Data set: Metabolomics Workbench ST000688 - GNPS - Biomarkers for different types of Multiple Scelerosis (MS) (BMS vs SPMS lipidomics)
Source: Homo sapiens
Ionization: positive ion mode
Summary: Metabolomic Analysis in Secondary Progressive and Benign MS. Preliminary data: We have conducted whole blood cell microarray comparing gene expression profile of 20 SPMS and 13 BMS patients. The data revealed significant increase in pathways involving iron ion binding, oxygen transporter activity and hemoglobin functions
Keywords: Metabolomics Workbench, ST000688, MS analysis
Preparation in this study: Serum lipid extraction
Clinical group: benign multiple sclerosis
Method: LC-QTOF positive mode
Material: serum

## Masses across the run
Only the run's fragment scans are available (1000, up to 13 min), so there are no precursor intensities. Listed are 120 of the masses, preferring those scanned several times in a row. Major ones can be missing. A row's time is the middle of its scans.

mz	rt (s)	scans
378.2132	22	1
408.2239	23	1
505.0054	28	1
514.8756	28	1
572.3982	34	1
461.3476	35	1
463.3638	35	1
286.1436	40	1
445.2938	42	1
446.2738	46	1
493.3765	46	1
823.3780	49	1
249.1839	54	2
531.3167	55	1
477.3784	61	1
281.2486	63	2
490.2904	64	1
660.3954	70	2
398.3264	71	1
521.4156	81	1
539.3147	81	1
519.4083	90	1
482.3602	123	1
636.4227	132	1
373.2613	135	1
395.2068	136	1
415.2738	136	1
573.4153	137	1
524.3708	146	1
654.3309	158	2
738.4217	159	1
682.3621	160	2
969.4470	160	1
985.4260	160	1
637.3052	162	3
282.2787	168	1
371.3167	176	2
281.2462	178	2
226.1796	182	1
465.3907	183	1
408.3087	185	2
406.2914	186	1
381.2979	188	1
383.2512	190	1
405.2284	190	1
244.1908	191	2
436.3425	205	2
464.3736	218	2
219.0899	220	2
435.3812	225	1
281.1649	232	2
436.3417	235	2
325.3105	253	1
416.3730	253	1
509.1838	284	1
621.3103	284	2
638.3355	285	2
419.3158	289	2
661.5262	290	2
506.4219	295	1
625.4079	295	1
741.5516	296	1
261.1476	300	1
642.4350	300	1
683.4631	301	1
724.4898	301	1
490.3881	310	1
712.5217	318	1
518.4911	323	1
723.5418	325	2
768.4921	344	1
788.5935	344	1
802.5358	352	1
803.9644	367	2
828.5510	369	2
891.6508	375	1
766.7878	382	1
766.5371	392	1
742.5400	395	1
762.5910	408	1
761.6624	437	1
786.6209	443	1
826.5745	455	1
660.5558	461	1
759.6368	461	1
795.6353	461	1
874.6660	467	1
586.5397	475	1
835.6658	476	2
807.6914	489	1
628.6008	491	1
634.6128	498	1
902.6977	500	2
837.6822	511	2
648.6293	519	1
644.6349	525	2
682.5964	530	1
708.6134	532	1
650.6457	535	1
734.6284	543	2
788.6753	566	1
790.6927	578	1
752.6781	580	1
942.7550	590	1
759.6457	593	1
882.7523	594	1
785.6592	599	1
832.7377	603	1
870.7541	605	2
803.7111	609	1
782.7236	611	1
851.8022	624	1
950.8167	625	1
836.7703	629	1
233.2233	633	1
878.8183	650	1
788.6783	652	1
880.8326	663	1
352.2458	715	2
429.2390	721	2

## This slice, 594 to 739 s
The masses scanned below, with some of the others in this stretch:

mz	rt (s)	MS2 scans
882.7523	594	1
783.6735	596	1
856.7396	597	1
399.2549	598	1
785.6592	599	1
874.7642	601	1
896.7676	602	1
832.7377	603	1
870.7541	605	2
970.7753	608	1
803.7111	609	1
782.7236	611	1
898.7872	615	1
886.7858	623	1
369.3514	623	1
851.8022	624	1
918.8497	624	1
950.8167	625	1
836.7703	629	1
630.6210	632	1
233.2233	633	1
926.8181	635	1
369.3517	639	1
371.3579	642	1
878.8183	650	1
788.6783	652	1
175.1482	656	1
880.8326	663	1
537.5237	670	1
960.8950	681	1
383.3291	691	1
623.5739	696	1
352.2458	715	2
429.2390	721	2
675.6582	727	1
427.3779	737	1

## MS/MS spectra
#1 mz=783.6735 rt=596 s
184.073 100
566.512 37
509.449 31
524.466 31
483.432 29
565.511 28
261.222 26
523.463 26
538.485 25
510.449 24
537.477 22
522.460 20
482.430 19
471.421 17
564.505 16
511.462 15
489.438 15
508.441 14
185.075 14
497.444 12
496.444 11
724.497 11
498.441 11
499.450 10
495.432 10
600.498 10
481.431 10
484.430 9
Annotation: A weak lead: SM 41:1;O2, C46H93N2O6P, [M+H-H2O]+. Confidence 0.56.
Annotated peaks: 184.073 C5H15NO4P+; 261.222 C18H29O+; 522.460 C29H65NO4P+

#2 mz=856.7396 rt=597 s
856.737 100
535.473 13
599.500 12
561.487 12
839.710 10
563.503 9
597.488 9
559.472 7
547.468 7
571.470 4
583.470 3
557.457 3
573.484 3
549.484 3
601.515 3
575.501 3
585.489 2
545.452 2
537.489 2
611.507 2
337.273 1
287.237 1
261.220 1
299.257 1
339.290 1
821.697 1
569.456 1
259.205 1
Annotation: Level 3: TG 51:5 | C54H94O6 | [M+NH4]+. Only the total of carbons and double bonds is known.
Annotated peaks: 259.205 C18H27O+; 261.220 C18H29O+; 287.237 C20H31O+; 299.257 C18H35O3+; 337.273 C21H37O3+; 339.290 C21H39O3+; 535.473 C34H63O4+; 537.489 C34H65O4+; 545.452 C35H61O4+; 547.468 C35H63O4+; 549.484 C35H65O4+; 557.457 C36H61O4+; 559.472 C36H63O4+; 561.487 C36H65O4+; 563.503 C36H67O4+; 569.456 C37H61O4+; 571.470 C37H63O4+; 573.484 C37H65O4+; 575.501 C37H67O4+; 583.470 C38H63O4+; 585.489 C38H65O4+; 597.488 C39H65O4+; 599.500 C39H67O4+; 601.515 C39H69O4+; 821.697 C54H93O5+; 839.710 C54H95O6+; 856.737 precursor

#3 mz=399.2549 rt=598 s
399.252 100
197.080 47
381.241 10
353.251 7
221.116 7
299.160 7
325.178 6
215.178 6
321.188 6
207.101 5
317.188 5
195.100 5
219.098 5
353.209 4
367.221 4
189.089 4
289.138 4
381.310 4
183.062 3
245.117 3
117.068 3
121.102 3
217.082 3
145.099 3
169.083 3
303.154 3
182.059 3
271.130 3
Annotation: Mass differences fit CH2O2 to 353.251. Formula candidates: C25H35O4+ 0.78. Assuming C25H35O4+: assigned ions: 381.241 C25H33O3+, 353.209 C23H29O3+, 325.178 C21H25O3+, 317.188 C23H25O+, 245.117 C15H17O3+, 221.116 C13H17O3+, 215.178 C16H23+, 207.101 C12H15O3+, 197.080 C10H13O4+, 195.100 C11H15O3+, 121.102 C9H13+.

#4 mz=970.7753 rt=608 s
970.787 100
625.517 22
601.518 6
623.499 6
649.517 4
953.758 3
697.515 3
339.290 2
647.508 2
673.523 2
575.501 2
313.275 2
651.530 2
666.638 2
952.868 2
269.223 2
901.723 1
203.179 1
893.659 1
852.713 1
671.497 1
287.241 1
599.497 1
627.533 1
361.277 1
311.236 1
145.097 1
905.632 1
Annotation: Ion formula probably C61H105NNaO6+. This ion alone may not settle the call. Confidence 0.56.
Annotated peaks: 203.179 C15H23+; 313.275 C19H37O3+; 339.290 C21H39O3+; 599.497 C37H68NaO4+; 666.638 C42H84NO4+; 671.497 C43H68NaO4+; 697.515 C45H70NaO4+; 852.713 C56H95NNaO3+; 953.758 C61H102NaO6+; 970.787 precursor

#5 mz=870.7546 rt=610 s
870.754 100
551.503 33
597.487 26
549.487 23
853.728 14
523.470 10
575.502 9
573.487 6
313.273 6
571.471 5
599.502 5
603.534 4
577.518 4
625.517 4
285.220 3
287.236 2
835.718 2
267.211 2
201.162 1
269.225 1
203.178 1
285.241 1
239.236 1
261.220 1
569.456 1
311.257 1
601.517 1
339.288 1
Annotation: Level 3: TG 52:5 | C55H96O6 | [M+NH4]+. Sum composition; the individual chains are not resolved.
Annotated peaks: 267.211 C20H27+; 285.220 C20H29O+; 287.236 C20H31O+; 313.273 C19H37O3+; 523.470 C33H63O4+; 549.487 C35H65O4+; 551.503 C35H67O4+; 571.471 C37H63O4+; 573.487 C37H65O4+; 575.502 C37H67O4+; 577.518 C37H69O4+; 597.487 C39H65O4+; 599.502 C39H67O4+; 603.534 C39H71O4+; 625.517 C41H69O4+; 835.718 C55H95O5+; 853.728 C55H97O6+; 870.754 precursor

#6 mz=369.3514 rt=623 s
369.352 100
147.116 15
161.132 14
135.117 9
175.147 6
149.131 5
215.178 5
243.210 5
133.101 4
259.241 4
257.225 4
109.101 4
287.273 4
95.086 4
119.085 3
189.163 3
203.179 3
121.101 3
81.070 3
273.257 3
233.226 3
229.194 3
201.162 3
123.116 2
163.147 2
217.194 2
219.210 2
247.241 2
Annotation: The ion is C27H45+. Confidence 1.00. Likely class: Steroids and steroid derivatives.
Annotated peaks: 81.070 C6H9+; 95.086 C7H11+; 109.101 C8H13+; 119.085 C9H11+; 121.101 C9H13+; 123.116 C9H15+; 133.101 C10H13+; 135.117 C10H15+; 147.116 C11H15+; 149.131 C11H17+; 161.132 C12H17+; 163.147 C12H19+; 175.147 C13H19+; 189.163 C14H21+; 201.162 C15H21+; 203.179 C15H23+; 215.178 C16H23+; 217.194 C16H25+; 219.210 C16H27+; 229.194 C17H25+; 233.226 C17H29+; 243.210 C18H27+; 247.241 C18H31+; 257.225 C19H29+; 259.241 C19H31+; 273.257 C20H33+; 287.273 C21H35+; 369.352 precursor

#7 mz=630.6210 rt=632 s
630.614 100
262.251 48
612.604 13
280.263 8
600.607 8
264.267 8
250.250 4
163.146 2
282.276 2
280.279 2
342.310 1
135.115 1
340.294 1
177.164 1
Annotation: A weak lead: Cer 42:2;O2, C42H81NO3, [M+H-H2O]+. Confidence 0.68.
Annotated peaks: 262.251 C18H32N+; 264.267 C18H34N+; 280.263 C18H34NO+; 600.607 C41H78NO+; 612.604 C42H78NO+; 630.614 precursor

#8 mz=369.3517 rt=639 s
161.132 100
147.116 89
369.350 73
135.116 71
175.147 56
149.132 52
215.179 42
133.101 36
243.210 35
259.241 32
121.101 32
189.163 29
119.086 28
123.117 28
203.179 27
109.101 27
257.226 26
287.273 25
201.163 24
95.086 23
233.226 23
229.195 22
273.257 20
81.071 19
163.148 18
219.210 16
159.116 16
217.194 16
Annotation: The ion is C27H45+. Confidence 1.00. Likely class: Steroids and steroid derivatives.
Annotated peaks: 95.086 C7H11+; 109.101 C8H13+; 119.086 C9H11+; 121.101 C9H13+; 123.117 C9H15+; 133.101 C10H13+; 135.116 C10H15+; 147.116 C11H15+; 149.132 C11H17+; 159.116 C12H15+; 161.132 C12H17+; 163.148 C12H19+; 175.147 C13H19+; 189.163 C14H21+; 201.163 C15H21+; 203.179 C15H23+; 215.179 C16H23+; 217.194 C16H25+; 219.210 C16H27+; 229.195 C17H25+; 233.226 C17H29+; 243.210 C18H27+; 257.226 C19H29+; 259.241 C19H31+; 273.257 C20H33+; 287.273 C21H35+; 369.350 precursor

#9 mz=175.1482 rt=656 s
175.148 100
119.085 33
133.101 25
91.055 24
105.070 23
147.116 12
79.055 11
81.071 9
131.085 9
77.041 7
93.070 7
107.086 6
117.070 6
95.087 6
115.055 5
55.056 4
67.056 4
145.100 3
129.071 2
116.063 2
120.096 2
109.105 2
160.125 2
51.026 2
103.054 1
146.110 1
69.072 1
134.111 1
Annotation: The ion is C13H19+. Confidence 1.00.
Annotated peaks: 91.055 C7H7+; 93.070 C7H9+; 103.054 C8H7+; 105.070 C8H9+; 107.086 C8H11+; 117.070 C9H9+; 119.085 C9H11+; 131.085 C10H11+; 133.101 C10H13+; 145.100 C11H13+; 147.116 C11H15+; 175.148 precursor

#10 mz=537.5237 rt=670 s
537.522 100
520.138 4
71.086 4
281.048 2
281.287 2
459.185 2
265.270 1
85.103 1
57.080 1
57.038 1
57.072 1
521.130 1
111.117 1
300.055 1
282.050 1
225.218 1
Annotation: Small ions: 111.117 C8H15+, 71.086 C5H11+.

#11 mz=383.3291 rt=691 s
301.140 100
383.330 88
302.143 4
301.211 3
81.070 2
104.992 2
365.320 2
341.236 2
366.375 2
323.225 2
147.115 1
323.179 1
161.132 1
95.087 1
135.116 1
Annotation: Ion formula probably C27H43O+. The call may need more than this one scan. Some main peaks are unassigned, so the spectrum may be mixed.

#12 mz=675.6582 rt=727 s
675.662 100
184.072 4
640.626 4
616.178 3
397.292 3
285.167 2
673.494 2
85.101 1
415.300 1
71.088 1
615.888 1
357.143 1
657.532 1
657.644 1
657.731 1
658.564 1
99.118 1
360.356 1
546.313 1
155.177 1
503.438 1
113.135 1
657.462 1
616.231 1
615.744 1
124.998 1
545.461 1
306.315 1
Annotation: Mass differences fit H2O to 657.644. Small ions: 99.118 C7H15+, 85.101 C6H13+.

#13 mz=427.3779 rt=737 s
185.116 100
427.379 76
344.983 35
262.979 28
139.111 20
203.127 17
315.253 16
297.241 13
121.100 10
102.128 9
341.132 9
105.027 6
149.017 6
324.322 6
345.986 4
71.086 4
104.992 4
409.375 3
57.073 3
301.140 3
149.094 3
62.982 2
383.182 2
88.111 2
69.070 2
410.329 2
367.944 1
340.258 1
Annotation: C26H51O4+; most likely C26H50O4 as [M+H]+. No structure assigned. Confidence 0.78.
Annotated peaks: 71.086 C5H11+; 121.100 C9H13+; 139.111 C9H15O+; 185.116 C10H17O3+; 203.127 C10H19O4+; 297.241 C18H33O3+; 315.253 C18H35O4+; 427.379 precursor

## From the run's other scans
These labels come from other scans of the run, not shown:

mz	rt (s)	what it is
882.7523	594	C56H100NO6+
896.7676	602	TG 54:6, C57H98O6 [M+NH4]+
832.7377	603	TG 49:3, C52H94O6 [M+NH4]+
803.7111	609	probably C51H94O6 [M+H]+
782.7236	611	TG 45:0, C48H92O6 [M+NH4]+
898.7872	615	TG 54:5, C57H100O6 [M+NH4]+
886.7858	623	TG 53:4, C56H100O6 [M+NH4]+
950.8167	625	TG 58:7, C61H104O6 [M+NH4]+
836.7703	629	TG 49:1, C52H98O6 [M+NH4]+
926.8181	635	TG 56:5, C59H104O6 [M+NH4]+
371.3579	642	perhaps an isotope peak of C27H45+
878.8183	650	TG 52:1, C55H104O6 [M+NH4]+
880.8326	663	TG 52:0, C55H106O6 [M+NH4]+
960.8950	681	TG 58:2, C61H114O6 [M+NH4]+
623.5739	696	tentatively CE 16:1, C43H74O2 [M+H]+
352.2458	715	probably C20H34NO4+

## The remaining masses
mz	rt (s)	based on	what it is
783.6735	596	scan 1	tentatively SM 41:1;O2, C46H93N2O6P [M+H-H2O]+
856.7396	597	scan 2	TG 51:5, C54H94O6 [M+NH4]+
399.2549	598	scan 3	no label
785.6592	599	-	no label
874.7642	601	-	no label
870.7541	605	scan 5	TG 52:5, C55H96O6 [M+NH4]+
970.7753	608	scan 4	tentatively C61H105NNaO6+
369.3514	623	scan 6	C27H45+
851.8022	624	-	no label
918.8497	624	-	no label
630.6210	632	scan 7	tentatively Cer 42:2;O2, C42H81NO3 [M+H-H2O]+
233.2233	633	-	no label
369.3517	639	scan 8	C27H45+
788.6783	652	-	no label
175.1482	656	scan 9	C13H19+
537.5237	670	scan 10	no label
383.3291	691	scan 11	tentatively C27H43O+ (the spectrum may be mixed)
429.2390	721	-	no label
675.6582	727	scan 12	no label
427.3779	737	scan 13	probably C26H50O4 [M+H]+